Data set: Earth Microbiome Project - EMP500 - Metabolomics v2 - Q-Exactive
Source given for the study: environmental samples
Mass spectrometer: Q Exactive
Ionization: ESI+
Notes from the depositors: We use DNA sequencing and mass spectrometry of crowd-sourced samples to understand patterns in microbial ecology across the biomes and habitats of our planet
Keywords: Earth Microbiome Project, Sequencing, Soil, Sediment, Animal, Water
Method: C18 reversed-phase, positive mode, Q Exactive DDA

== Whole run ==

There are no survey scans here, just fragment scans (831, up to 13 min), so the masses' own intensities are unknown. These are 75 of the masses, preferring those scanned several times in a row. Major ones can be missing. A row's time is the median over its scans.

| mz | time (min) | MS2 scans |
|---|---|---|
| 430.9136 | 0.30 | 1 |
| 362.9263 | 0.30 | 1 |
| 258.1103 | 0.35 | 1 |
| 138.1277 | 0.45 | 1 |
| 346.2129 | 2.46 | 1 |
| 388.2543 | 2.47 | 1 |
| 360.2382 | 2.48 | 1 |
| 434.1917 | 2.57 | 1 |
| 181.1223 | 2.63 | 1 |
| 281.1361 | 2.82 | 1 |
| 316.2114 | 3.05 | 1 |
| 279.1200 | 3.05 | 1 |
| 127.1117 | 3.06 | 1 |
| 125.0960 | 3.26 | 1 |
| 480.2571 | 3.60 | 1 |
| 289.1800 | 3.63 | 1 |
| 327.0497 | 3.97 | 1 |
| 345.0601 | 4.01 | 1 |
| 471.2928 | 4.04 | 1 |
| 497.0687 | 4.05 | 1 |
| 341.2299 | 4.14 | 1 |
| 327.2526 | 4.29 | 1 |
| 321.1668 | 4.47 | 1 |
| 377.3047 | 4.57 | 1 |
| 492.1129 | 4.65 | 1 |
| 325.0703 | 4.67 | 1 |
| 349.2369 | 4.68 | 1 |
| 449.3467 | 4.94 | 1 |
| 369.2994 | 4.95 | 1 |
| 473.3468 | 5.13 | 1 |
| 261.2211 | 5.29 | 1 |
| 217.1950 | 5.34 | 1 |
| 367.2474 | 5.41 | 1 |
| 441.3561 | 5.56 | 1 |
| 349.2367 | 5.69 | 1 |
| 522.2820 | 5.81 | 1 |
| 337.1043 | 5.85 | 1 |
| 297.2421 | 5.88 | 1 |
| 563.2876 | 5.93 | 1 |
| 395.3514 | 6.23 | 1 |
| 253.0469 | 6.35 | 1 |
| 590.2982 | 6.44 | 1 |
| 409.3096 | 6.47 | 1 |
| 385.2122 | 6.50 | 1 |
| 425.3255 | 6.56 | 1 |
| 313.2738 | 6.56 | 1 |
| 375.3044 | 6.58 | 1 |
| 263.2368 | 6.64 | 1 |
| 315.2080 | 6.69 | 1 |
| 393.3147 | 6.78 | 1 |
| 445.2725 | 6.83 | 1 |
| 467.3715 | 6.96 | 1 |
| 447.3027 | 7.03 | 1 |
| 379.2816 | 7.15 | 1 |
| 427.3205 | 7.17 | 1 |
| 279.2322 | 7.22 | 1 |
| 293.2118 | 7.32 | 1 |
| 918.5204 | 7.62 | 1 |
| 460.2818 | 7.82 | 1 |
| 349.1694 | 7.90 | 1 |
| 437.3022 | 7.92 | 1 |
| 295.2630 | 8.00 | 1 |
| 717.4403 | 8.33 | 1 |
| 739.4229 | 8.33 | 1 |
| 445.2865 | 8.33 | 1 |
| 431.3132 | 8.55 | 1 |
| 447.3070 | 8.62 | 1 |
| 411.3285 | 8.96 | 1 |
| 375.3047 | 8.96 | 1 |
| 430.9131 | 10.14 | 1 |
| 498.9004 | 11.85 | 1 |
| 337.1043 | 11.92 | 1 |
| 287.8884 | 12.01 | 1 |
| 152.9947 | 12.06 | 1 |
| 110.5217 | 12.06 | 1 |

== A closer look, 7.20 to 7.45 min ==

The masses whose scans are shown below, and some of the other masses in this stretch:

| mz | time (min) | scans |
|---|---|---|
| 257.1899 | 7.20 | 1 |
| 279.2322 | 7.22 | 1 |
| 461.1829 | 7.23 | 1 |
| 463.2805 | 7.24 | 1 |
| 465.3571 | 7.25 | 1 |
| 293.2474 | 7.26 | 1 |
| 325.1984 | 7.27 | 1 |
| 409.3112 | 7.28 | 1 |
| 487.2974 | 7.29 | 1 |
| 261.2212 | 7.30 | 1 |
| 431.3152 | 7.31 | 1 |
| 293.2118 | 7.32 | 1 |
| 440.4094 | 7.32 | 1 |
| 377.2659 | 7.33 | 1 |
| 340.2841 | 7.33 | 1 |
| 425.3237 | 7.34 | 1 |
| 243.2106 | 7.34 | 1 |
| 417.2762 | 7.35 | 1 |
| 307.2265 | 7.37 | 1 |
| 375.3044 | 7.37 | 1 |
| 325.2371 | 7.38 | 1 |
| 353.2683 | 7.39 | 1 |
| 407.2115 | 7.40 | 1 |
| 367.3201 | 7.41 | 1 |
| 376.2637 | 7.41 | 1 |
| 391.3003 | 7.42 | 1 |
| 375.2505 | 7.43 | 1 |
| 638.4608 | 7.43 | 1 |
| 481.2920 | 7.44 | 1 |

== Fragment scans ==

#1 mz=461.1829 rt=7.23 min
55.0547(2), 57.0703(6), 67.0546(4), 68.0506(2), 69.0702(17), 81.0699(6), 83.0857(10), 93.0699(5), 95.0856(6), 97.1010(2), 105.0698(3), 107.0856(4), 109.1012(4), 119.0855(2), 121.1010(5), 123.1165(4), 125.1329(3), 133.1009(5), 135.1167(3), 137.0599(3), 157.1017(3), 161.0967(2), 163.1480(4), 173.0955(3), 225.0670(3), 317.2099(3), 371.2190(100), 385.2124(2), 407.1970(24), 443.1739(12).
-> Small ions: 95.0856 C7H11+, 83.0857 C6H11+, 81.0699 C6H9+, 69.0702 C5H9+, 57.0703 C4H9+.

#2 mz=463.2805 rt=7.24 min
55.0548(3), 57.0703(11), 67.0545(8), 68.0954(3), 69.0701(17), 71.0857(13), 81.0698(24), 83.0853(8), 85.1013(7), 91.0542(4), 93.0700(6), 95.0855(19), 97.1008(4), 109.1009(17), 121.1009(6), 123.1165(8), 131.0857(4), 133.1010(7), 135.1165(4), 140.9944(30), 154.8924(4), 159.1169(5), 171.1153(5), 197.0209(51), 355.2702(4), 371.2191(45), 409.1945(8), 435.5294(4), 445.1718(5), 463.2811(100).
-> Best ion formula, uncertain: C28H40NaO4+. Another ion of the same compound would help confirm this. Estimated probability 0.66.
Annotated peaks: 55.0548 C4H7+; 57.0703 C4H9+; 67.0545 C5H7+; 69.0701 C5H9+; 71.0857 C5H11+; 81.0698 C6H9+; 83.0853 C6H11+; 85.1013 C6H13+; 91.0542 C7H7+; 93.0700 C7H9+; 95.0855 C7H11+; 97.1008 C7H13+; 109.1009 C8H13+; 131.0857 C10H11+; 159.1169 C12H15+; 197.0209 C10H6NaO3+; 371.2191 C21H32NaO4+ loss of C7H8; 463.2811 C28H40NaO4+ (precursor)

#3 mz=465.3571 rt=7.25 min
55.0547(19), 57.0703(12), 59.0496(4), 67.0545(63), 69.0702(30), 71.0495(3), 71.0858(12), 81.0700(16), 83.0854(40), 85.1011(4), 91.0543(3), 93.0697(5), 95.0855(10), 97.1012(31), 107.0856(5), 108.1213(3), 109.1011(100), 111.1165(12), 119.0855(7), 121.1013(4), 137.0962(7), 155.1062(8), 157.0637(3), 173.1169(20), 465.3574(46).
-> Formula C28H48O5 ([M+H]+), rings plus double bonds: 5. No structure assigned.
Annotated peaks: 55.0547 C4H7+; 57.0703 C4H9+; 67.0545 C5H7+; 69.0702 C5H9+; 71.0858 C5H11+; 81.0700 C6H9+; 83.0854 C6H11+; 85.1011 C6H13+; 93.0697 C7H9+; 95.0855 C7H11+; 97.1012 C7H13+; 107.0856 C8H11+; 109.1011 C8H13+; 111.1165 C8H15+; 119.0855 C9H11+; 137.0962 C9H13O+; 155.1062 C9H15O2+; 173.1169 C9H17O3+; 465.3574 C28H49O5+ (precursor)

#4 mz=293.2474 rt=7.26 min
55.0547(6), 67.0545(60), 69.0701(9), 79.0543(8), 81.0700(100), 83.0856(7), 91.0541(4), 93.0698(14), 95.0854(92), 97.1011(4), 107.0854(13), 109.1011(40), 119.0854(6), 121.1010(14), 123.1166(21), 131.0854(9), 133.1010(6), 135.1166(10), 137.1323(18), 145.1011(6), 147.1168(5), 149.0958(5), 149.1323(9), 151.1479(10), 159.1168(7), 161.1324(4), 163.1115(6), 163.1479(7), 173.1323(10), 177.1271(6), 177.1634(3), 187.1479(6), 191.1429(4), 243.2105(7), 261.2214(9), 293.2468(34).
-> A weak lead: FA 18:3 methyl ester, C19H32O2, [M+H]+. Estimated probability 0.59.
Annotated peaks: 55.0547 C4H7+; 67.0545 C5H7+; 69.0701 C5H9+; 79.0543 C6H7+; 81.0700 C6H9+; 83.0856 C6H11+; 91.0541 C7H7+; 93.0698 C7H9+; 95.0854 C7H11+; 97.1011 C7H13+; 107.0854 C8H11+; 109.1011 C8H13+; 119.0854 C9H11+; 131.0854 C10H11+; 137.1323 C10H17+; 149.0958 C10H13O+; 151.1479 C11H19+; 159.1168 C12H15+; 163.1115 C11H15O+; 163.1479 C12H19+; 177.1271 C12H17O+; 191.1429 C13H19O+; 243.2105 C18H27+; 261.2214 C18H29O+ loss of CH4O; 293.2468 C19H33O2+ (precursor)

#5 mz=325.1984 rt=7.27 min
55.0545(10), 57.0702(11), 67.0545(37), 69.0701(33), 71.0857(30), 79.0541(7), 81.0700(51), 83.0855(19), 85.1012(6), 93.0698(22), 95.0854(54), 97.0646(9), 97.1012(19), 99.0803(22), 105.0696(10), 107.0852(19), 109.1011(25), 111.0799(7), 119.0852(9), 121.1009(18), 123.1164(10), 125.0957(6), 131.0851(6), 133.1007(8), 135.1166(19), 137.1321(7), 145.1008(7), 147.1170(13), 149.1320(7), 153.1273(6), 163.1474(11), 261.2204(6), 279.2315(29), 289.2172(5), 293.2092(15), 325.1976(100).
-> Small ions: 153.1273 C10H17O+, 137.1321 C10H17+, 131.0851 C10H11+, 125.0957 C8H13O+, 119.0852 C9H11+, 111.0799 C7H11O+, 109.1011 C8H13+, 107.0852 C8H11+, 105.0696 C8H9+, 99.0803 C6H11O+, 97.1012 C7H13+, 97.0646 C6H9O+, 95.0854 C7H11+, 93.0698 C7H9+, 85.1012 C6H13+, 83.0855 C6H11+, 81.0700 C6H9+, 79.0541 C6H7+, 71.0857 C5H11+, 69.0701 C5H9+, 67.0545 C5H7+, 57.0702 C4H9+, 55.0545 C4H7+.

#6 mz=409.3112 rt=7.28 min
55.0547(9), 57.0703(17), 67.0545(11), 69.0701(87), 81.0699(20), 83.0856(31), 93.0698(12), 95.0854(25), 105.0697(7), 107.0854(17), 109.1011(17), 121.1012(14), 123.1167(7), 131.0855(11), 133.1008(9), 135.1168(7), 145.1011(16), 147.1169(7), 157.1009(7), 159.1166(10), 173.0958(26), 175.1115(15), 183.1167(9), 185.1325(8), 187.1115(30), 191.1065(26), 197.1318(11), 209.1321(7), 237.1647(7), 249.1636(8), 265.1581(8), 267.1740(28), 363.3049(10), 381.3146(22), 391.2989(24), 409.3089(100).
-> The ion is C28H41O2+. A better scan would help confirm this. Estimated probability 0.91.
Annotated peaks: 55.0547 C4H7+; 57.0703 C4H9+; 67.0545 C5H7+; 69.0701 C5H9+; 81.0699 C6H9+; 83.0856 C6H11+; 93.0698 C7H9+; 95.0854 C7H11+; 105.0697 C8H9+; 107.0854 C8H11+; 109.1011 C8H13+; 131.0855 C10H11+; 157.1009 C12H13+; 159.1166 C12H15+; 173.0958 C12H13O+; 175.1115 C12H15O+; 183.1167 C14H15+; 185.1325 C14H17+; 187.1115 C13H15O+; 191.1065 C12H15O2+; 197.1318 C15H17+; 209.1321 C16H17+; 249.1636 C19H21+; 265.1581 C19H21O+; 267.1740 C19H23O+; 363.3049 C27H39+ loss of CH2O2; 381.3146 C27H41O+ loss of CO; 391.2989 C28H39O+ loss of H2O; 409.3089 C28H41O2+ (precursor)

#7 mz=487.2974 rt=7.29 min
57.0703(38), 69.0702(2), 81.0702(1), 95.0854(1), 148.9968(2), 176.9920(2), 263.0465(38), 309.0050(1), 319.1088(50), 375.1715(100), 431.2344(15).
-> Tentatively CC(C)(C)c1cc2c(c(C(C)(C)C)c1)OP(=O)(O)Oc1c(cc(C(C)(C)C)cc1C(C)(C)C)C2 (C29H43O4P, [M+H]+). Estimated probability 0.53. Class: Organic phosphoric acids and derivatives.
Structure candidates for C29H43O4P [M+H]+, most likely first: CC(C)(C)c1cc2c(c(C(C)(C)C)c1)OP(=O)(O)Oc1c(cc(C(C)(C)C)cc1C(C)(C)C)C2, p=0.53; CC(C)(C)c1ccc2c(C(C)(C)C)c1Cc1c(C(C)(C)C)ccc(c1C(C)(C)C)OP(=O)(O)O2, p=0.04; COP1(=O)Oc2c(cc(C(C)(C)C)cc2C(C)(C)C)-c2cc(C(C)(C)C)cc(C(C)(C)C)c2O1, p=0.04; CC(C)(C)c1cc2c(c(C(C)(C)C)c1)Cc1c(cc(C(C)(C)C)cc1C(C)(C)C)OP(=O)(O)O2, p=0.04; none of these, p=0.35
Annotated peaks: 57.0703 C4H9+; 263.0465 C13H12O4P+; 319.1088 C17H20O4P+; 375.1715 C21H28O4P+; 431.2344 C25H36O4P+ loss of C4H8

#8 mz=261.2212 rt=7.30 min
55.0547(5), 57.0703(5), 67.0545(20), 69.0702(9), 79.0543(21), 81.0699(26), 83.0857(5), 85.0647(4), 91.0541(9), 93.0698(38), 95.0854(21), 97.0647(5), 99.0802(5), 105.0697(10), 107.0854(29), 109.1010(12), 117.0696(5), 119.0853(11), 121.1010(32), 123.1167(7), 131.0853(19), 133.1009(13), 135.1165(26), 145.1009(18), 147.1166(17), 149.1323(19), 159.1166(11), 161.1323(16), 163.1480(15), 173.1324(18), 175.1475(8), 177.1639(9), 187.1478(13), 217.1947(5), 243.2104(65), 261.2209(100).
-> A weak lead: FA 18:3, C18H30O2, [M+H-H2O]+. Estimated probability 0.54.
Annotated peaks: 55.0547 C4H7+; 57.0703 C4H9+; 67.0545 C5H7+; 69.0702 C5H9+; 79.0543 C6H7+; 81.0699 C6H9+; 83.0857 C6H11+; 85.0647 C5H9O+; 91.0541 C7H7+; 93.0698 C7H9+; 95.0854 C7H11+; 97.0647 C6H9O+; 99.0802 C6H11O+; 105.0697 C8H9+; 107.0854 C8H11+; 109.1010 C8H13+; 117.0696 C9H9+; 119.0853 C9H11+; 131.0853 C10H11+; 159.1166 C12H15+; 161.1323 C12H17+; 163.1480 C12H19+ loss of C6H10O; 173.1324 C13H17+ loss of C5H12O; 175.1475 C13H19+ loss of C5H10O; 177.1639 C13H21+ loss of C5H8O; 187.1478 C14H19+ loss of C4H10O; 217.1947 C16H25+ loss of C2H4O; 243.2104 C18H27+ loss of H2O; 261.2209 C18H29O+ (precursor)

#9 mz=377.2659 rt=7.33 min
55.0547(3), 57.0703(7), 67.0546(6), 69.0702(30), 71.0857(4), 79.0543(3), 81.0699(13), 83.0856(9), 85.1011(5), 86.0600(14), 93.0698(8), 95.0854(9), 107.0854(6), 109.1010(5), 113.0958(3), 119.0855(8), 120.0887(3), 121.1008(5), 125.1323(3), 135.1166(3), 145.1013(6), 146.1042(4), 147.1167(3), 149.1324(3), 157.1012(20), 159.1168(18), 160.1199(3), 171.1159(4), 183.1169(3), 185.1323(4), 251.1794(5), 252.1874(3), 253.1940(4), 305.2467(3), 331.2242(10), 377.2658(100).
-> Losses from the precursor: C2H6O to 331.2242. Small ions: 159.1168 C12H15+, 157.1012 C12H13+, 125.1323 C9H17+, 119.0855 C9H11+, 113.0958 C7H13O+, 109.1010 C8H13+, 107.0854 C8H11+, 95.0854 C7H11+, 93.0698 C7H9+, 86.0600 C4H8NO+, 85.1011 C6H13+, 83.0856 C6H11+, 81.0699 C6H9+, 79.0543 C6H7+, 71.0857 C5H11+, 69.0702 C5H9+, 67.0546 C5H7+, 57.0703 C4H9+, 55.0547 C4H7+.

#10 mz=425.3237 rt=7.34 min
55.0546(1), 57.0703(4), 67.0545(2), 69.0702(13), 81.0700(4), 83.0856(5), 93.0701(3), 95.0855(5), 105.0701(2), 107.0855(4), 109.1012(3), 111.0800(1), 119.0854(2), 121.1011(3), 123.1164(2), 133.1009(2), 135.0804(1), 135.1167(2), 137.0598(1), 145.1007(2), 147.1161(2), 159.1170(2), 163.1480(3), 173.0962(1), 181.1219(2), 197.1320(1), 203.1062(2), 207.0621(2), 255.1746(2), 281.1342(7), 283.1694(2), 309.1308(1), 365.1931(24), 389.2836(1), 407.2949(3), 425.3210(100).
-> Small ions: 163.1480 C12H19+, 159.1170 C12H15+, 137.0598 C8H9O2+, 135.0804 C9H11O+, 119.0854 C9H11+, 111.0800 C7H11O+, 109.1012 C8H13+, 107.0855 C8H11+, 105.0701 C8H9+, 95.0855 C7H11+, 93.0701 C7H9+, 83.0856 C6H11+, 81.0700 C6H9+, 69.0702 C5H9+, 67.0545 C5H7+, 57.0703 C4H9+, 55.0546 C4H7+.

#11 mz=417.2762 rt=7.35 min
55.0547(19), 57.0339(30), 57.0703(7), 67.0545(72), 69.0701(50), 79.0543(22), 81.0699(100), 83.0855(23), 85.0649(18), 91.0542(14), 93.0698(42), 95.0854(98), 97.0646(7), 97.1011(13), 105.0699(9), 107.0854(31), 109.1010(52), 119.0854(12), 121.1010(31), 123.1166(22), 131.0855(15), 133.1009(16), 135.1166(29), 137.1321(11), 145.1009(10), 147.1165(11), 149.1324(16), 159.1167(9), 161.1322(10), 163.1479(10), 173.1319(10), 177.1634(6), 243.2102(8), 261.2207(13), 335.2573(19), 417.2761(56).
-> Best ion formula, uncertain: C27H38NaO2+. Another ion of the same compound would help confirm this. Estimated probability 0.83.
Annotated peaks: 55.0547 C4H7+; 57.0339 C3H5O+; 57.0703 C4H9+; 67.0545 C5H7+; 69.0701 C5H9+; 79.0543 C6H7+; 81.0699 C6H9+; 83.0855 C6H11+; 85.0649 C5H9O+; 91.0542 C7H7+; 93.0698 C7H9+; 95.0854 C7H11+; 97.0646 C6H9O+; 97.1011 C7H13+; 105.0699 C8H9+; 107.0854 C8H11+; 109.1010 C8H13+; 119.0854 C9H11+; 131.0855 C10H11+; 137.1321 C10H17+; 159.1167 C12H15+; 161.1322 C12H17+; 163.1479 C12H19+; 173.1319 C13H17+; 177.1634 C13H21+; 243.2102 C18H27+; 261.2207 C18H29O+; 417.2761 C27H38NaO2+ (precursor)

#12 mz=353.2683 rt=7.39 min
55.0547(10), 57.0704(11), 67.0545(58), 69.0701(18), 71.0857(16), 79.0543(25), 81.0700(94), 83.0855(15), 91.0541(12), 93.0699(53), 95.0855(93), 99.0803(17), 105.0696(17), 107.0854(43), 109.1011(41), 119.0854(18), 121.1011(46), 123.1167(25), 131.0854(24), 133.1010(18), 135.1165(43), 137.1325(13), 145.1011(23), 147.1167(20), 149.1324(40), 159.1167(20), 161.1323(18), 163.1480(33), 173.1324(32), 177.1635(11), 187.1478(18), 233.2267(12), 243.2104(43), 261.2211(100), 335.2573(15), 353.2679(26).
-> A weak lead: MG 18:3, C21H36O4, [M+H]+. Estimated probability 0.57.
Annotated peaks: 55.0547 C4H7+; 57.0704 C4H9+; 67.0545 C5H7+; 69.0701 C5H9+; 71.0857 C5H11+; 79.0543 C6H7+; 81.0700 C6H9+; 83.0855 C6H11+; 91.0541 C7H7+; 93.0699 C7H9+; 95.0855 C7H11+; 99.0803 C6H11O+; 105.0696 C8H9+; 107.0854 C8H11+; 109.1011 C8H13+; 119.0854 C9H11+; 131.0854 C10H11+; 137.1325 C10H17+; 159.1167 C12H15+; 161.1323 C12H17+; 163.1480 C12H19+; 173.1324 C13H17+; 177.1635 C13H21+; 187.1478 C14H19+; 233.2267 C17H29+; 243.2104 C18H27+; 261.2211 C18H29O+ loss of C3H8O3; 335.2573 C21H35O3+ loss of H2O; 353.2679 C21H37O4+ (precursor)

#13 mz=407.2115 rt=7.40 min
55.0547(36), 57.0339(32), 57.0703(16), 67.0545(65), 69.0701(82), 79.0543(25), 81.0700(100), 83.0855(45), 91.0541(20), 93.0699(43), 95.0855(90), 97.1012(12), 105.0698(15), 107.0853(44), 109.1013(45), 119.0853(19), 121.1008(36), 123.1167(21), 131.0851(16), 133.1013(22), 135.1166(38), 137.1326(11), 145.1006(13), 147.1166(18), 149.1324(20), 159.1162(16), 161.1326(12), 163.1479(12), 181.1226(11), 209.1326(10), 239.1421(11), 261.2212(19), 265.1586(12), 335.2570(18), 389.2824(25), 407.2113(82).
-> Small ions: 163.1479 C12H19+, 161.1326 C12H17+, 159.1162 C12H15+, 137.1326 C10H17+, 131.0851 C10H11+, 119.0853 C9H11+, 109.1013 C8H13+, 107.0853 C8H11+, 105.0698 C8H9+, 97.1012 C7H13+, 95.0855 C7H11+, 93.0699 C7H9+, 91.0541 C7H7+, 83.0855 C6H11+, 81.0700 C6H9+, 79.0543 C6H7+, 69.0701 C5H9+, 67.0545 C5H7+, 57.0703 C4H9+, 57.0339 C3H5O+, 55.0547 C4H7+. Commonly read as 91.0541 (benzyl or tropylium), though other structures fit.

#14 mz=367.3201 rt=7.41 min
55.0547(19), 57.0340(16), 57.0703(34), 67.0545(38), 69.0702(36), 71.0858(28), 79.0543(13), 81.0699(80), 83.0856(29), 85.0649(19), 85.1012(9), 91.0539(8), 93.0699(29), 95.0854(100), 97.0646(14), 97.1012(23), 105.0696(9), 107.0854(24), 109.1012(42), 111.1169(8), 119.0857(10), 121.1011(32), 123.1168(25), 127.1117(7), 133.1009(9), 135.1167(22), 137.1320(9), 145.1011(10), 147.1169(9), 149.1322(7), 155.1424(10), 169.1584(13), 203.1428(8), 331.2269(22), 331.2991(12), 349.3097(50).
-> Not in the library, but it fragments like FA 22:1 offset by +27.9949 = +CO. That gives C23H42O3 ([M+H]+). The formula is firmer than the structure.
Annotated peaks: 55.0547 C4H7+; 57.0340 C3H5O+; 57.0703 C4H9+; 67.0545 C5H7+; 69.0702 C5H9+; 71.0858 C5H11+; 79.0543 C6H7+; 81.0699 C6H9+; 83.0856 C6H11+; 85.0649 C5H9O+; 85.1012 C6H13+; 93.0699 C7H9+; 95.0854 C7H11+; 97.0646 C6H9O+; 97.1012 C7H13+; 107.0854 C8H11+; 109.1012 C8H13+; 111.1169 C8H15+; 127.1117 C8H15O+; 137.1320 C10H17+; 331.2991 C23H39O+ loss of 2 H2O; 349.3097 C23H41O2+ loss of H2O

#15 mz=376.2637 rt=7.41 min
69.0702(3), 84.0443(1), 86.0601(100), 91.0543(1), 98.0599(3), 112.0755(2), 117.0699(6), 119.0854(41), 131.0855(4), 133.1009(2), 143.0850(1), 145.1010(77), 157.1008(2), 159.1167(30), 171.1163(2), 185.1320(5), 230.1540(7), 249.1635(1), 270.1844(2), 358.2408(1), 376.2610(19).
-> Best ion formula, uncertain: C26H34NO+. Estimated probability 0.58.
Annotated peaks: 86.0601 C4H8NO+; 117.0699 C9H9+; 119.0854 C9H11+; 131.0855 C10H11+; 159.1167 C12H15+; 185.1320 C14H17+; 230.1540 C15H20NO+; 376.2610 C26H34NO+ (precursor)

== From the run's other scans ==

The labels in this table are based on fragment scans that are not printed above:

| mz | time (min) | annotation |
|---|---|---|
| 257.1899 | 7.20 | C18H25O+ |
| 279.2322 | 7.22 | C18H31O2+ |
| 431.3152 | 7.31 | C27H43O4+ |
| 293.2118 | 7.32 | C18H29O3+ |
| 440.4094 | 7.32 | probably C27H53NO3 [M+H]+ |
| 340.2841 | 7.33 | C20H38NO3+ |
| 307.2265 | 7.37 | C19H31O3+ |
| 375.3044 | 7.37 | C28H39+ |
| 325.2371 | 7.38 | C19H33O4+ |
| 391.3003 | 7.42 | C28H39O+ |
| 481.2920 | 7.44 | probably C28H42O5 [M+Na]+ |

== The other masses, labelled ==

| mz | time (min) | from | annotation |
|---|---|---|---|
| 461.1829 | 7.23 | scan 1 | not assigned |
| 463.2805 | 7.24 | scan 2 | tentatively C28H40NaO4+ |
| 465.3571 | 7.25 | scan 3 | probably C28H48O5 [M+H]+ |
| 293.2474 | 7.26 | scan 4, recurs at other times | tentatively FA 18:3 methyl ester, C19H32O2 [M+H]+ (perhaps background, or a peak's tail) |
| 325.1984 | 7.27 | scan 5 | not assigned |
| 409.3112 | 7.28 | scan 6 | probably C28H41O2+ |
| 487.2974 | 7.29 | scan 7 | tentatively CC(C)(C)c1cc2c(c(C(C)(C)C)c1)OP(=O)(O)Oc1c(cc(C(C)(C)C)cc1C(C)(C)C)C2, C29H43O4P [M+H]+, usually a lab contaminant |
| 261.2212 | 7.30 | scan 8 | tentatively FA 18:3, C18H30O2 [M+H-H2O]+ |
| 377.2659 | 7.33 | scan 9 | not assigned |
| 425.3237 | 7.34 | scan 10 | not assigned |
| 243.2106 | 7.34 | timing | probably [M+H-2H2O]+ of the molecule that gives 261.2212 (tentatively FA 18:3) |
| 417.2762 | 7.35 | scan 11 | tentatively C27H38NaO2+ |
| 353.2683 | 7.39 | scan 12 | tentatively MG 18:3, C21H36O4 [M+H]+ |
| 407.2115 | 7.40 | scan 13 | not assigned |
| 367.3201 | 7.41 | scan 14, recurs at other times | probably C23H42O3 [M+H]+ (perhaps background, or a peak's tail) |
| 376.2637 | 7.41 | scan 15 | tentatively C26H34NO+ |
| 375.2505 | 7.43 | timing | probably [M+Na]+ of the molecule that gives 353.2683 (tentatively MG 18:3) |
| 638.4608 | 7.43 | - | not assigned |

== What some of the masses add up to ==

- At 7.30 min, 2 masses probably come from one molecule, tentatively FA 18:3 (C18H30O2): 261.2212 [M+H-H2O]+ and 243.2106 [M+H-2H2O]+.
- At 7.39 min, 2 masses probably come from one molecule, tentatively MG 18:3 (C21H36O4): 353.2683 [M+H]+ and 375.2505 [M+Na]+.